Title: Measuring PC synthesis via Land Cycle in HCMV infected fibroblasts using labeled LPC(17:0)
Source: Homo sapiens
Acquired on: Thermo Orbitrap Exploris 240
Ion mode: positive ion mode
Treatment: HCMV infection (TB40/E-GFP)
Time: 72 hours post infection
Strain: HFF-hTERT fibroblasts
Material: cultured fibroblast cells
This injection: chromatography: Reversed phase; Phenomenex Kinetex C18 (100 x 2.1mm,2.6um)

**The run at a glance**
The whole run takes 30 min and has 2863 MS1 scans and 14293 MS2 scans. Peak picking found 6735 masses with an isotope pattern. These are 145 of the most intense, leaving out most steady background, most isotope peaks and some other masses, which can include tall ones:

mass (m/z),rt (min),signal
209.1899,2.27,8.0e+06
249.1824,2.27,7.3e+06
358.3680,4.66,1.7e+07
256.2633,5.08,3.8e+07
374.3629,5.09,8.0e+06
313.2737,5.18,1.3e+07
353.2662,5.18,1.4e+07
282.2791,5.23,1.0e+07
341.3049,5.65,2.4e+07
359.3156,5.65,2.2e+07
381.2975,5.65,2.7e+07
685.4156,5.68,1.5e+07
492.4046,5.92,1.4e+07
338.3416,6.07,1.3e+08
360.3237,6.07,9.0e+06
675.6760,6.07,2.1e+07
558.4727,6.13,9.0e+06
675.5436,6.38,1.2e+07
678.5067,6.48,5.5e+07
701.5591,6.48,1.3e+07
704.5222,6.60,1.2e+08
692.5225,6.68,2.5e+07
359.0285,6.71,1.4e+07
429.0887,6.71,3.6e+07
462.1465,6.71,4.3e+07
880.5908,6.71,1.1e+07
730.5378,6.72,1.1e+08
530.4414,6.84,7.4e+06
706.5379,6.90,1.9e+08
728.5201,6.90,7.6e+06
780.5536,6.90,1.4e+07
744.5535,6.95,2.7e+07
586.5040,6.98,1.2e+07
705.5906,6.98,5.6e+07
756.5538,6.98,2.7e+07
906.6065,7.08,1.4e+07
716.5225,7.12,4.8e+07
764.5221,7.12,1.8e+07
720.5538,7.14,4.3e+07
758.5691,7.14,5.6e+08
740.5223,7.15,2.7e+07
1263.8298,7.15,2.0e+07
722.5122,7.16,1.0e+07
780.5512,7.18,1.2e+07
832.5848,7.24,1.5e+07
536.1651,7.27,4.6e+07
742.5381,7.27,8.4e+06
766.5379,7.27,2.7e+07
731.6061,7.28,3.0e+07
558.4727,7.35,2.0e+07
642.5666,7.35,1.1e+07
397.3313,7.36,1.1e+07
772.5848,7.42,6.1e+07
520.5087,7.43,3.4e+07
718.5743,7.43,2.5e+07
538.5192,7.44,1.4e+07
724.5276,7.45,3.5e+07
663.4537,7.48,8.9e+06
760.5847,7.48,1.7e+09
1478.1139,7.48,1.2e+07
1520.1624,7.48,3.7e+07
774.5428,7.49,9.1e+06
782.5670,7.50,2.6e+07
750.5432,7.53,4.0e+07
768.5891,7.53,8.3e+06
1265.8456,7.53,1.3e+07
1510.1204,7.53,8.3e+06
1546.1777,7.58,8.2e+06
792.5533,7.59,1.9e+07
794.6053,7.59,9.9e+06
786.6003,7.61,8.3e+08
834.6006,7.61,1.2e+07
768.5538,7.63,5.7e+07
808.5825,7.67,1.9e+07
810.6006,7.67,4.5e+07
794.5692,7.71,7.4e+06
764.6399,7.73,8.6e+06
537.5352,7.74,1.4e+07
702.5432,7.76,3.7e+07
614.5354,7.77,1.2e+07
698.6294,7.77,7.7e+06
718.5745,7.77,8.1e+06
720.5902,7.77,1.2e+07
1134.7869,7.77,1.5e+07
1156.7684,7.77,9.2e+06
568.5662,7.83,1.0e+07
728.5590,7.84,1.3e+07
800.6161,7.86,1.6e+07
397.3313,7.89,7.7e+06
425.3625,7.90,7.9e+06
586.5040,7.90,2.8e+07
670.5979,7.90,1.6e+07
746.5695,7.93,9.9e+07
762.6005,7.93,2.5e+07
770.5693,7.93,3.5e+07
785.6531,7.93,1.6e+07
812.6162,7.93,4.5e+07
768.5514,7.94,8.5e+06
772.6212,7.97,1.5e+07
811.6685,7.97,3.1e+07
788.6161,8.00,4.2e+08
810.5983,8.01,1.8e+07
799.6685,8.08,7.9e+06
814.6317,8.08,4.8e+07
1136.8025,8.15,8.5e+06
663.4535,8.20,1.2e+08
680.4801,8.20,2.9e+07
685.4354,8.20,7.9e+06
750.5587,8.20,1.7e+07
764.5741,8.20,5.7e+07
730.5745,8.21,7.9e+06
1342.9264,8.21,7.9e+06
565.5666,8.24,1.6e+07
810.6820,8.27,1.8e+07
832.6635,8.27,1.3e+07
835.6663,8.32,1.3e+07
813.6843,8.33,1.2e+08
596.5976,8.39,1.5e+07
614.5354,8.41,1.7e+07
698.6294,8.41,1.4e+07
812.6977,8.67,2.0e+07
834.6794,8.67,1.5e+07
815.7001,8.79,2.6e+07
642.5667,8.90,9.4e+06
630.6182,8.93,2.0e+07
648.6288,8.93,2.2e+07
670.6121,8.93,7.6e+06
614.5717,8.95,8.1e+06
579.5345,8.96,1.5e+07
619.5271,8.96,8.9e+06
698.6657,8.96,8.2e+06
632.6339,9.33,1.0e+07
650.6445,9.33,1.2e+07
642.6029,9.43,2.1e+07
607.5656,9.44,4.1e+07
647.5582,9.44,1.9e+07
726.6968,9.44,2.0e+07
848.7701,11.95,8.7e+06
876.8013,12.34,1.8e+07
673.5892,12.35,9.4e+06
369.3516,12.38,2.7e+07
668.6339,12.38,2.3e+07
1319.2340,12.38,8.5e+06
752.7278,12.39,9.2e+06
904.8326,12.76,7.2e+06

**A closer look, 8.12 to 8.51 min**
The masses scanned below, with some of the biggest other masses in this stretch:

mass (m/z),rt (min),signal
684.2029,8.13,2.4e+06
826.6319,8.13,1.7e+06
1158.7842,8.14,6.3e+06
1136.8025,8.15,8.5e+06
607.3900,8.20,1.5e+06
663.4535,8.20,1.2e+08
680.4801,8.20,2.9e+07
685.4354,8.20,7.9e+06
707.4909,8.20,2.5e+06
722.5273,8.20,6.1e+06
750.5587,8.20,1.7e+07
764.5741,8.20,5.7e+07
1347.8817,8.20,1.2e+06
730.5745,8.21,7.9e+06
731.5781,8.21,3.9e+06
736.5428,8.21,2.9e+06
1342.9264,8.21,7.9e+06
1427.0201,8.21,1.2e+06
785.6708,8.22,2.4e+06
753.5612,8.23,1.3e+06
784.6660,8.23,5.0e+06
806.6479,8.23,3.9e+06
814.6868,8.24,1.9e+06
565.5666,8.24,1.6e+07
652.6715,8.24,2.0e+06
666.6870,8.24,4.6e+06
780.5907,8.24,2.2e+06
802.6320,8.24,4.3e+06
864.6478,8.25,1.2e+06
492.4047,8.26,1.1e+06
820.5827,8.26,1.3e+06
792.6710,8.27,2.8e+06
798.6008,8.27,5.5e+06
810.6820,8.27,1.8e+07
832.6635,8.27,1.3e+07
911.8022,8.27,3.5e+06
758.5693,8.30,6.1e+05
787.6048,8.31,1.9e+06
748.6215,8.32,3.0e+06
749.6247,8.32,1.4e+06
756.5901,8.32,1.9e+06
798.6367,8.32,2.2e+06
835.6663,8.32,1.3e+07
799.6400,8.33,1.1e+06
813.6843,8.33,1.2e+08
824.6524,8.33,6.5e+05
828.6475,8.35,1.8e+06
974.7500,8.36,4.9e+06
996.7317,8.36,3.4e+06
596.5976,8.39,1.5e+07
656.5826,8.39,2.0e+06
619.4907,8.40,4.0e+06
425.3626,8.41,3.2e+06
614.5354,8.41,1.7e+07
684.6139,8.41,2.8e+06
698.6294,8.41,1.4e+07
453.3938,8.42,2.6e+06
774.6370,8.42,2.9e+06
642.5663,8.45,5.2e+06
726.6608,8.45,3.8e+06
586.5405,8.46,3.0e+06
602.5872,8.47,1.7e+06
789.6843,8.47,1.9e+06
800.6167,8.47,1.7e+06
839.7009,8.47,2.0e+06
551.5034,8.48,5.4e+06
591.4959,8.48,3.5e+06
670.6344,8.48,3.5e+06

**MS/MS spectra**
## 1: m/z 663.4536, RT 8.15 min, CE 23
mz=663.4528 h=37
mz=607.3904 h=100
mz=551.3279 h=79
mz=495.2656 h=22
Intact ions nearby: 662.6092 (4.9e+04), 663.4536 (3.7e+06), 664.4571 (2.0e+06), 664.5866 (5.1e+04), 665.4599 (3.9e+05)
Likely Tris(2,4-di-tert-butylphenyl)phosphate, CC(C)(C)c1ccc(OP(=O)(Oc2ccc(C(C)(C)C)cc2C(C)(C)C)Oc2ccc(C(C)(C)C)cc2C(C)(C)C)c(C(C)(C)C)c1 (C42H63O4P, [M+H]+). Confidence 0.78. Likely class: Organic phosphoric acids and derivatives.
Fragment ions:
- 663.4528: C42H64O4P+ precursor
- 607.3904: C38H56O4P+ (loss of C4H8)
- 551.3279: C34H48O4P+
- 495.2656: C30H40O4P+
Chance of each structure for C42H63O4P [M+H]+:
- Tris(2,4-di-tert-butylphenyl)phosphate, CC(C)(C)c1ccc(OP(=O)(Oc2ccc(C(C)(C)C)cc2C(C)(C)C)Oc2ccc(C(C)(C)C)cc2C(C)(C)C)c(C(C)(C)C)c1: 0.78
- not listed: 0.22

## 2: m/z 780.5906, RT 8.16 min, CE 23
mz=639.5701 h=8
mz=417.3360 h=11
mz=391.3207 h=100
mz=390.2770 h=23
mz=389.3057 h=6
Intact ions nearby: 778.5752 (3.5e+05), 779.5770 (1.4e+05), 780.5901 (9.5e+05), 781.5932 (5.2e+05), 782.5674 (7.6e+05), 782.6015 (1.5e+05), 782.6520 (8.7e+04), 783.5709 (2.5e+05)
Likely formula C45H82NO7P ([M+H]+, ion C45H83NO7P+). Confidence 0.97. Likely class: Glycerophospholipids.
Fragment ions:
- 639.5701: C43H75O3+
- 417.3360: C27H45O3+
- 391.3207: C25H43O3+
- 390.2770: C20H41NO4P+
- 389.3057: C25H41O3+

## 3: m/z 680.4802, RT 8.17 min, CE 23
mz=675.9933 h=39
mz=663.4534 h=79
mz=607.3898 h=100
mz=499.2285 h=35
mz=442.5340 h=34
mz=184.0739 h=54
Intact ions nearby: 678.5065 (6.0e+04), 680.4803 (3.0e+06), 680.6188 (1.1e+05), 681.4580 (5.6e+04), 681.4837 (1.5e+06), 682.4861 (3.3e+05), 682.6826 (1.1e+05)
Appears at about the same time as scan 1, and together they fit one molecule, C42H63O4P, as [M+H]+ there and [M+NH4]+ here. The ion is then C42H67NO4P+.
Fragment ions:
- 663.4534: C42H64O4P+ (loss of NH3)
- 607.3898: C38H56O4P+ (loss of C4H11N)
- 184.0739: C5H15NO4P+

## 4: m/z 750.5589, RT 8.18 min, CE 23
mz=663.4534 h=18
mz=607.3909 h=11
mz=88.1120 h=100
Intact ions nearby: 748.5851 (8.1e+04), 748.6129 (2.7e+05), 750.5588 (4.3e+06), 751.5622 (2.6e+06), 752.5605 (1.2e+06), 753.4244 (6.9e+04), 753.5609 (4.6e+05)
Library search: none. Ranked ion formulas (unconfirmed): C47H77NO4P+ 0.13.

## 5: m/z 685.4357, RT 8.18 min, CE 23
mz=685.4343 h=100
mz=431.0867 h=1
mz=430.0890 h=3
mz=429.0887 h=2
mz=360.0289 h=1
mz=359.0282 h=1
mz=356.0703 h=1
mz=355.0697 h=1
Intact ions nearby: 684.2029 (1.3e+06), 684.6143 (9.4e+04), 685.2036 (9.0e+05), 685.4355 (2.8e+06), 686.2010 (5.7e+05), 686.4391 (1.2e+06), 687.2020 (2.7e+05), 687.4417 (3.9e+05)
Appears at about the same time as scan 1, and together they fit one molecule, C42H63O4P, as [M+H]+ there and [M+Na]+ here. Going by this scan only: Reads as siloxane background ion. Confidence 0.95.

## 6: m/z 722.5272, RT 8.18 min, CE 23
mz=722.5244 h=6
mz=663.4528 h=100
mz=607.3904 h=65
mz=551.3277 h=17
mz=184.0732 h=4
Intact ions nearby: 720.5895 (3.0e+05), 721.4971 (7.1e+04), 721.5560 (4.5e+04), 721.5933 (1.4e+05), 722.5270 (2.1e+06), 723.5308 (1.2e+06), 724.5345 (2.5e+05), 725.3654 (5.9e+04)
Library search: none. Ranked ion formulas (unconfirmed): C45H73NO4P+ 0.31. Losses from the precursor: C3H9N to 663.4528.

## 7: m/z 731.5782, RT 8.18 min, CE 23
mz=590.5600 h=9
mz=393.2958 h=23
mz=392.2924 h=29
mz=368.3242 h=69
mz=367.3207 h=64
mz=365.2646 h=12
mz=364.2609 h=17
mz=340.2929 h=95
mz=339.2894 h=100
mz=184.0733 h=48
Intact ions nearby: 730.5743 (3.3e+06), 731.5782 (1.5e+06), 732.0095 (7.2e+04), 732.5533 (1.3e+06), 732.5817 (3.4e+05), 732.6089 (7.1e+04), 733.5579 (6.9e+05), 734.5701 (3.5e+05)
Composition C41H81NO7P+; not identified further. Confidence 0.98. Likely class: Glycerophospholipids. What was isolated is the M+1 isotope of that ion.

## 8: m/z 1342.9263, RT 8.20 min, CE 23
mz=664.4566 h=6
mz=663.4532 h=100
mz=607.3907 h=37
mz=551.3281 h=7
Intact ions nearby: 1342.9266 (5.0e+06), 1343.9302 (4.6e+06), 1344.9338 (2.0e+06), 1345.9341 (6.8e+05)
Comes out with scan 1, and the two masses fit one molecule, C42H63O4P, as [M+H]+ there and [2M+NH4]+ here. The ion is then C84H130NO8P2+.

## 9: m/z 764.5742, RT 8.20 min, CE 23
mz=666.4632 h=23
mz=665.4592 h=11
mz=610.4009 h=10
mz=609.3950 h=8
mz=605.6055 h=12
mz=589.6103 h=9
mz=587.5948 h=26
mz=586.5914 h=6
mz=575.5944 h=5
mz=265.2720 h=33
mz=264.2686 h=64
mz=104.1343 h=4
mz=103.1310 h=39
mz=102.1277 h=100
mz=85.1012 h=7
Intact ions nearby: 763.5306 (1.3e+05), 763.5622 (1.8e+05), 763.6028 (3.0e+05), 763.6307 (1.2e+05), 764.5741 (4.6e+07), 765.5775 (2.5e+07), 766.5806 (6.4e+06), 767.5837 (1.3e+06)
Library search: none. No formula scored well.

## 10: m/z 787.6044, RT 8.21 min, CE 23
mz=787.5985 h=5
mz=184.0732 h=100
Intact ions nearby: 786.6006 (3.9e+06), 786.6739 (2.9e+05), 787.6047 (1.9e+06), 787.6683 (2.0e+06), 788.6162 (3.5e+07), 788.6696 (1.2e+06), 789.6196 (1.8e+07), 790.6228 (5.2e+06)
Composition C44H85NO8P+; not identified further. Confidence 0.98. Likely class: Glycerophospholipids. What was isolated is the M+1 isotope of that ion. The spectrum may be mixed.

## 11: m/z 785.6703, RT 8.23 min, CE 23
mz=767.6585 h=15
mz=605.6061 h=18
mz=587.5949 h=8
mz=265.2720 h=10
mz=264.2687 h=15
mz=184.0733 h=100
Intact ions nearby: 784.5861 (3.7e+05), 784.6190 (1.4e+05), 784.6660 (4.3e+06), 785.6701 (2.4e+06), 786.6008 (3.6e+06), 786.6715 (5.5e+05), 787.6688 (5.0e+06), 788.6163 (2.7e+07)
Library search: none. No formula scored well. Losses from the precursor: H2O to 767.6585, C6H12O6 to 605.6061.

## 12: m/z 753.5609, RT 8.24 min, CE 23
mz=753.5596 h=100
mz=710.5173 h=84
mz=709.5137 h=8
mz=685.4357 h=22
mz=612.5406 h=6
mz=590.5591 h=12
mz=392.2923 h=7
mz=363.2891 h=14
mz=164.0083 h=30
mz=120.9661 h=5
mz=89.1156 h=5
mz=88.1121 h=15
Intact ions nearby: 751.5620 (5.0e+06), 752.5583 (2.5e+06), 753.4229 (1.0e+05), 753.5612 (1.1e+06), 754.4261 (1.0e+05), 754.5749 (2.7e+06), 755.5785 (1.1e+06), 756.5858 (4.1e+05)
Ion formula probably C41H80NNaO7P+. What was isolated is the M+1 isotope of that ion.

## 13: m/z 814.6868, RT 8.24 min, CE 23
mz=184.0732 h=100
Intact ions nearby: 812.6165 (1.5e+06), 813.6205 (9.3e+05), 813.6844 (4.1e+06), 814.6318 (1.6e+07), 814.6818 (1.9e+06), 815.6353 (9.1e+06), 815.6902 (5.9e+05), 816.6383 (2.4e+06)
Likely the lipid SM 42:2;O2 (C47H93N2O6P, [M+H]+). What was isolated is the M+1 isotope of that ion. Confidence 0.84. The spectrum may be mixed.

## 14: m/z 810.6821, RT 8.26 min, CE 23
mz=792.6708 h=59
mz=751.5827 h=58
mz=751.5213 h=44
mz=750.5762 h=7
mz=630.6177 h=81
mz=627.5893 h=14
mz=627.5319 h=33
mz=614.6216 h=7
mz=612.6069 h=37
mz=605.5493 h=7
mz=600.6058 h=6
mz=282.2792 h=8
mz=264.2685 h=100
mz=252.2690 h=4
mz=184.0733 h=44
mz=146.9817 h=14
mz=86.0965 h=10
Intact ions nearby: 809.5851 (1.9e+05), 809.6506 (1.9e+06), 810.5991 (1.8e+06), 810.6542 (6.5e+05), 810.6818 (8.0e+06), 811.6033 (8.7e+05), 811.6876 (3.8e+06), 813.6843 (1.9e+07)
Lipid: HexCer 18:1;O2/24:1 (C48H91NO8, [M+H]+).
Fragment ions:
- 792.6708: C48H90NO7+ (loss of H2O)
- 630.6177: C42H80NO2+
- 614.6216: C42H80NO+
- 612.6069: C42H78NO+
- 605.5493: C39H73O4+
- 600.6058: C41H78NO+
- 282.2792: C18H36NO+
- 264.2685: C18H34N+
- 252.2690: C17H34N+

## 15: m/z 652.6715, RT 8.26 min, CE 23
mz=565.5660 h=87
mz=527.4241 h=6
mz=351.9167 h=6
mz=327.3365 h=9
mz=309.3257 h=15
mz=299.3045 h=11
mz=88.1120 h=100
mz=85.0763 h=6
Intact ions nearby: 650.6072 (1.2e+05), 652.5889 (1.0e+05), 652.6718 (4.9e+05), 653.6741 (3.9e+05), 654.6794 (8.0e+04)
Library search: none. Ranked ion formulas (unconfirmed): C41H86N3O2+ 0.55. Under C41H86N3O2+: peaks explained: 565.5660 C36H73N2O2+, 327.3365 C20H43N2O+, 309.3257 C20H41N2+, 88.1120 C5H14N+, 85.0763 C4H9N2+.

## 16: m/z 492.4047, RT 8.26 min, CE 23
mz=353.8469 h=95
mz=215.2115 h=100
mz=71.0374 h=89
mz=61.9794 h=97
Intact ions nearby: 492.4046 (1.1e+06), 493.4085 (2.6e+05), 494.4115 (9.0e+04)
Ion formula probably C30H54NO4+. A better scan would help confirm this. Much of the strong signal is not assigned to this ion.

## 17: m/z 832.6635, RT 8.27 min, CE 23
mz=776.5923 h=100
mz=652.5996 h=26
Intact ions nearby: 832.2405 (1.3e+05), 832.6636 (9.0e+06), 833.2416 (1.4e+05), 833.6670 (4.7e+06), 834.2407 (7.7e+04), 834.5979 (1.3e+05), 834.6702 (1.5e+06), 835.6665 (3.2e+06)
Appears at about the same time as scan 14, and the two masses fit one molecule, C48H91NO8, as [M+H]+ there and [M+Na]+ here. So this ion is probably C48H91NNaO8+.

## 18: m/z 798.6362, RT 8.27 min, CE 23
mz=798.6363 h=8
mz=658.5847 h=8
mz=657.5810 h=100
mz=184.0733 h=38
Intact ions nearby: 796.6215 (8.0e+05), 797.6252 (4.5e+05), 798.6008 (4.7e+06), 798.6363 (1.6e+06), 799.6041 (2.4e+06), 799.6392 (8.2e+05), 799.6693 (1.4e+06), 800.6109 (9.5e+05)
Ion formula probably C46H89NO7P+. Confidence 0.70. The spectrum may be mixed.
Fragment ions:
- 798.6363: C46H89NO7P+ precursor
- 657.5810: C43H77O4+
- 184.0733: C5H15NO4P+

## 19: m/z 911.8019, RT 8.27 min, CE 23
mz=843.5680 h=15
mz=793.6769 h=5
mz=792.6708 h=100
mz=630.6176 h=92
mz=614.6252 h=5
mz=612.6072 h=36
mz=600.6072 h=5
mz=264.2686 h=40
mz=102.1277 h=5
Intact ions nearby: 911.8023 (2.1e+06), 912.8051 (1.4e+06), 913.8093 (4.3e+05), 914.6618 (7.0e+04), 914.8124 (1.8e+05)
Ion formula probably C54H107N2O8+.

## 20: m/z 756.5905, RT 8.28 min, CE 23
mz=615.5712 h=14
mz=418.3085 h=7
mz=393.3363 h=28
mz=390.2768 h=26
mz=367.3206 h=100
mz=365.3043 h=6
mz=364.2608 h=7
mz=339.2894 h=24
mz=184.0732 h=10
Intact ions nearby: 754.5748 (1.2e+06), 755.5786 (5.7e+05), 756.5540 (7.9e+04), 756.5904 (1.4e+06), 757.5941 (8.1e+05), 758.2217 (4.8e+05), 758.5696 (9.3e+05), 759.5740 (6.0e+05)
Composition C43H83NO7P+; not identified further. Confidence 0.99. Likely class: Glycerophospholipids.
Fragment ions:
- 615.5712: C41H75O3+
- 418.3085: C22H45NO4P+
- 393.3363: C25H45O3+
- 390.2768: C20H41NO4P+
- 367.3206: C23H43O3+
- 365.3043: C23H41O3+
- 364.2608: C18H39NO4P+
- 339.2894: C21H39O3+
- 184.0732: C5H15NO4P+

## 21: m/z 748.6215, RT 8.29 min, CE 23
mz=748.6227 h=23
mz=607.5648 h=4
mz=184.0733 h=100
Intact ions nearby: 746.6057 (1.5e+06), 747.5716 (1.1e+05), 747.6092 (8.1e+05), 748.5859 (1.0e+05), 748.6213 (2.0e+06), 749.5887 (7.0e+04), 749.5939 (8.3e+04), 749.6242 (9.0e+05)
Likely formula C42H86NO7P ([M+H]+, ion C42H87NO7P+). Confidence 0.89. Likely class: Glycerophospholipids.
Fragment ions:
- 748.6227: C42H87NO7P+ precursor
- 607.5648: C39H75O4+
- 184.0733: C5H15NO4P+

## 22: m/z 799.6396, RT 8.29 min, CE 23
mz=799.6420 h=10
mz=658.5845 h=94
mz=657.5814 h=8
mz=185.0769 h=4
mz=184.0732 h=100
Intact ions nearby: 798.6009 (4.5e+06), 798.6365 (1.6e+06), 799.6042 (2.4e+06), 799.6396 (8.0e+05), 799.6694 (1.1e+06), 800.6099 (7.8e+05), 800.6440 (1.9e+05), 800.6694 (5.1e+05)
[M+H]+ of PC O-38:3, C46H88NO7P. What was isolated is the M+1 isotope of that ion. Confidence 0.93. The spectrum may be mixed.

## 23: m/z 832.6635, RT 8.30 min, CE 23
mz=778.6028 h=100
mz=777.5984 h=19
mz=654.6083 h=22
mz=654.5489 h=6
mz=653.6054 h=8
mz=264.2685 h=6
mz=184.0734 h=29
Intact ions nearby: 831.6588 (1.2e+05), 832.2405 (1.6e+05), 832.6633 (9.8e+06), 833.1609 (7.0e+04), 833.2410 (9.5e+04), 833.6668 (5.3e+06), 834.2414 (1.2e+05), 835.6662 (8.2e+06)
Appears at about the same time as scan 14, and together they fit one molecule, C48H91NO8, as [M+H]+ there and [M+Na]+ here. The ion is then C48H91NNaO8+.

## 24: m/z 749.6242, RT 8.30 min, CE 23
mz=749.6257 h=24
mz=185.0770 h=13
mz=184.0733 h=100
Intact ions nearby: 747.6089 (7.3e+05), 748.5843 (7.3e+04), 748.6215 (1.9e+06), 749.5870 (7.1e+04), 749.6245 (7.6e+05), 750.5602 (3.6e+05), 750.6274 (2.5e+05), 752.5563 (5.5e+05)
Likely the lipid PC O-34:0 (C42H86NO7P, [M+H]+). What was isolated is the M+1 isotope of that ion. Confidence 0.83.

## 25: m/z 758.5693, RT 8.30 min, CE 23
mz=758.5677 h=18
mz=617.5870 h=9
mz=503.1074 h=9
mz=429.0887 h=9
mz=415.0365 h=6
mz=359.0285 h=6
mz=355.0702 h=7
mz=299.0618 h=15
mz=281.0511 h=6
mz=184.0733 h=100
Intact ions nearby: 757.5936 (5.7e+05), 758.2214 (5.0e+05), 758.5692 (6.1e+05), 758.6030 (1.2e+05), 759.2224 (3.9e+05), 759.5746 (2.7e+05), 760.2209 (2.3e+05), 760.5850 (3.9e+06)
Likely formula C42H80NO8P ([M+H]+, ion C42H81NO8P+). Confidence 0.87. Likely class: Glycerophospholipids. The spectrum may be mixed.
Fragment ions:
- 758.5677: C42H81NO8P+ precursor
- 617.5870: C41H77O3+
- 184.0733: C5H15NO4P+

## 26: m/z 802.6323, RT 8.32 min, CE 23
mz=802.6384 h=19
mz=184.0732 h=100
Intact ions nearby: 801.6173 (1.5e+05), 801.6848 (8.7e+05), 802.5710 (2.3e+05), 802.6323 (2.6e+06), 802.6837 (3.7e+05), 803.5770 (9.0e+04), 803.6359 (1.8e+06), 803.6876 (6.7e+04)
Likely formula C45H88NO8P ([M+H]+, ion C45H89NO8P+). Confidence 0.94. Likely class: Glycerophospholipids.
Fragment ions:
- 802.6384: C45H89NO8P+ precursor
- 184.0732: C5H15NO4P+

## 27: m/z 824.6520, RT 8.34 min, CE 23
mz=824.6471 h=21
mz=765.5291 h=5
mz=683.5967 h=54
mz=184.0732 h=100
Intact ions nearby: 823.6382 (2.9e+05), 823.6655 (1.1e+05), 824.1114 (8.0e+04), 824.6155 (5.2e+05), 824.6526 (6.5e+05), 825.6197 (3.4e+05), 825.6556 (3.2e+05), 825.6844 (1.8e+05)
Likely formula C48H90NO7P ([M+H]+, ion C48H91NO7P+). Confidence 0.86. The spectrum may be mixed.
Fragment ions:
- 824.6471: C48H91NO7P+ precursor
- 683.5967: C45H79O4+
- 184.0732: C5H15NO4P+

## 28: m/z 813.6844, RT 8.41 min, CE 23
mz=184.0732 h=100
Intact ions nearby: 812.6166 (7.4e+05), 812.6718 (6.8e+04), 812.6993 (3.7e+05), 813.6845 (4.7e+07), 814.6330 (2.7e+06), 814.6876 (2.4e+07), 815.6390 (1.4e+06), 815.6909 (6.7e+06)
Likely formula C47H93N2O6P ([M+H]+, ion C47H94N2O6P+). Confidence 0.96. Likely class: Sphingolipids.
Fragment ions:
- 184.0732: C5H15NO4P+

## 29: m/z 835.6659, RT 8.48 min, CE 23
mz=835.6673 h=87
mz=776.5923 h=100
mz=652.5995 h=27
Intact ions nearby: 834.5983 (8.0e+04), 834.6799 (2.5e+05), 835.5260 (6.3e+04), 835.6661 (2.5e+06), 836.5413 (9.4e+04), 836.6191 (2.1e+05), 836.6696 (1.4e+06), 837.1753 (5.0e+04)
Appears at about the same time as scan 28, and the two masses fit one molecule, C47H93N2O6P, as [M+H]+ there and [M+Na]+ here. [M+Na]+ of SM 42:2;O2, C47H93N2O6P. Confidence 0.95.
Fragment ions:
- 835.6673: C47H93N2NaO6P+ precursor
- 776.5923: C44H84NNaO6P+ (loss of C3H9N)
- 652.5995: C42H79NNaO2+

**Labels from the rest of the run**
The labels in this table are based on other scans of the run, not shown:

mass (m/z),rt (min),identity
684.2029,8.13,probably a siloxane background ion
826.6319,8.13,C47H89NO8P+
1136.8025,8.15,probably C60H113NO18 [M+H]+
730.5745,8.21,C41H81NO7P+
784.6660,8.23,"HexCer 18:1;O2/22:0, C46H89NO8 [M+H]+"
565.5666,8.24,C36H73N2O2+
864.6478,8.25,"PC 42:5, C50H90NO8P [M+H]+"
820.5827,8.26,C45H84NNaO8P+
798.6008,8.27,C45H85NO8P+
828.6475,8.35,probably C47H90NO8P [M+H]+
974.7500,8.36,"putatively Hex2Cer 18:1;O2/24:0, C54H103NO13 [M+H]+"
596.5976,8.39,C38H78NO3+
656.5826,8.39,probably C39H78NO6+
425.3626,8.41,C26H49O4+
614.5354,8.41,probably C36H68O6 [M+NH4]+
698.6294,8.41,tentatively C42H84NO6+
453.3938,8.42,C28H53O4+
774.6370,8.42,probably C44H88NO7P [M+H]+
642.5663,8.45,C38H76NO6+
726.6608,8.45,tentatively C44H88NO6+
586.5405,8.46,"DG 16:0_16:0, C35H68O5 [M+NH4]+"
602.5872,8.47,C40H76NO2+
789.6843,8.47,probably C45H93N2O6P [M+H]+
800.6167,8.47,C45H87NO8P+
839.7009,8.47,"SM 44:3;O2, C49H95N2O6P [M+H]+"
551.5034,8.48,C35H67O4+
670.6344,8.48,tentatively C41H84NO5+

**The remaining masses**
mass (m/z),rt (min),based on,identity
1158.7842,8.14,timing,probably [M+Na]+ of the molecule that gives 1136.8025 (C60H113NO18)
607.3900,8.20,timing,"probably an in-source fragment of the molecule that gives 663.4535 (likely Tris(2,4-di-tert-butylphenyl)phosphate), usually a lab contaminant"
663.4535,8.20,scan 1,"likely Tris(2,4-di-tert-butylphenyl)phosphate, C42H63O4P [M+H]+, usually a lab contaminant"
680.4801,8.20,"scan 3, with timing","probably [M+NH4]+ of the molecule that gives 663.4535 (likely Tris(2,4-di-tert-butylphenyl)phosphate), usually a lab contaminant"
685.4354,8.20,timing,"probably [M+Na]+ of the molecule that gives 663.4535 (likely Tris(2,4-di-tert-butylphenyl)phosphate), usually a lab contaminant"
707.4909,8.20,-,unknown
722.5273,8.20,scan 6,unknown
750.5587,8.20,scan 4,unknown
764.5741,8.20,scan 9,unknown
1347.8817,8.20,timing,"probably [2M+Na]+ of the molecule that gives 663.4535 (likely Tris(2,4-di-tert-butylphenyl)phosphate), usually a lab contaminant"
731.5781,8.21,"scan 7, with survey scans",probably an isotope peak of 730.5745
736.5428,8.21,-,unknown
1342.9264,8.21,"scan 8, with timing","probably [2M+NH4]+ of the molecule that gives 663.4535 (likely Tris(2,4-di-tert-butylphenyl)phosphate), usually a lab contaminant"
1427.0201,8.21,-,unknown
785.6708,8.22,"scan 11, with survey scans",probably an isotope peak of 784.6660
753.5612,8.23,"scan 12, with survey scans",probably an isotope peak of 750.5587
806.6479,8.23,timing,probably [M+Na]+ of the molecule that gives 784.6660 (HexCer 18:1;O2/22:0)
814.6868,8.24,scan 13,perhaps an isotope peak of C47H94N2O6P+
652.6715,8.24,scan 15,unknown
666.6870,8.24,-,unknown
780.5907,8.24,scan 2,probably C45H82NO7P [M+H]+
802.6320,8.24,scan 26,probably C45H88NO8P [M+H]+
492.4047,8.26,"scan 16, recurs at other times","tentatively C30H54NO4+ (the spectrum may be mixed) (perhaps background, or a peak's tail)"
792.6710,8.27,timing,probably [M+H-H2O]+ of the molecule that gives 810.6820 (HexCer 18:1;O2/24:1)
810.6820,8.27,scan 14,"HexCer 18:1;O2/24:1, C48H91NO8 [M+H]+"
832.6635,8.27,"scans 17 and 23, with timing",probably [M+Na]+ of the molecule that gives 810.6820 (HexCer 18:1;O2/24:1)
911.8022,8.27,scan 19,tentatively C54H107N2O8+
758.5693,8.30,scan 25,probably C42H80NO8P [M+H]+ (the spectrum may be mixed)
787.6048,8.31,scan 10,perhaps an isotope peak of C44H85NO8P+
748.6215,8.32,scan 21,probably C42H86NO7P [M+H]+
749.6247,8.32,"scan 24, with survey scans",probably an isotope peak of 748.6215
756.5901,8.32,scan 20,C43H83NO7P+
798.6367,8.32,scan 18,tentatively C46H89NO7P+ (the spectrum may be mixed)
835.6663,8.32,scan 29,"SM 42:2;O2, C47H93N2O6P [M+Na]+"
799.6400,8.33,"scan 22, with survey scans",probably an isotope peak of 798.6367
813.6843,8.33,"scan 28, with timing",probably [M+H]+ of the molecule that gives 835.6663 (SM 42:2;O2)
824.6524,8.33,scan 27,probably C48H90NO7P [M+H]+ (the spectrum may be mixed)
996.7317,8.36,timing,probably [M+Na]+ of the molecule that gives 974.7500 (putatively Hex2Cer 18:1;O2/24:0)
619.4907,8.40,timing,probably [M+Na]+ of the molecule that gives 614.5354 (C36H68O6)
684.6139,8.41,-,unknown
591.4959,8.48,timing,probably [M+Na]+ of the molecule that gives 586.5405 (DG 16:0_16:0)

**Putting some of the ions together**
- At 8.15 min, 2 masses probably come from one molecule, C60H113NO18: 1136.8025 [M+H]+ and 1158.7842 [M+Na]+.
- At 8.20 min, 6 masses probably come from one molecule, likely Tris(2,4-di-tert-butylphenyl)phosphate (C42H63O4P), usually a lab contaminant: 663.4535 [M+H]+, 685.4354 [M+Na]+, 680.4801 [M+NH4]+, 1347.8817 [2M+Na]+, 1342.9264 [2M+NH4]+ and 607.3900 fragment.
- At 8.23 min, 2 masses probably come from one molecule, HexCer 18:1;O2/22:0 (C46H89NO8): 784.6660 [M+H]+ and 806.6479 [M+Na]+.
- At 8.27 min, 3 masses probably come from one molecule, HexCer 18:1;O2/24:1 (C48H91NO8): 810.6820 [M+H]+, 832.6635 [M+Na]+ and 792.6710 [M+H-H2O]+.
- At 8.32 min, 2 masses probably come from one molecule, SM 42:2;O2 (C47H93N2O6P): 835.6663 [M+Na]+ and 813.6843 [M+H]+.
- At 8.36 min, 2 masses probably come from one molecule, putatively Hex2Cer 18:1;O2/24:0 (C54H103NO13): 974.7500 [M+H]+ and 996.7317 [M+Na]+.
- At 8.41 min, 2 masses probably come from one molecule, C36H68O6: 614.5354 [M+NH4]+ and 619.4907 [M+Na]+.
- At 8.46 min, 2 masses probably come from one molecule, DG 16:0_16:0 (C35H68O5): 586.5405 [M+NH4]+ and 591.4959 [M+Na]+.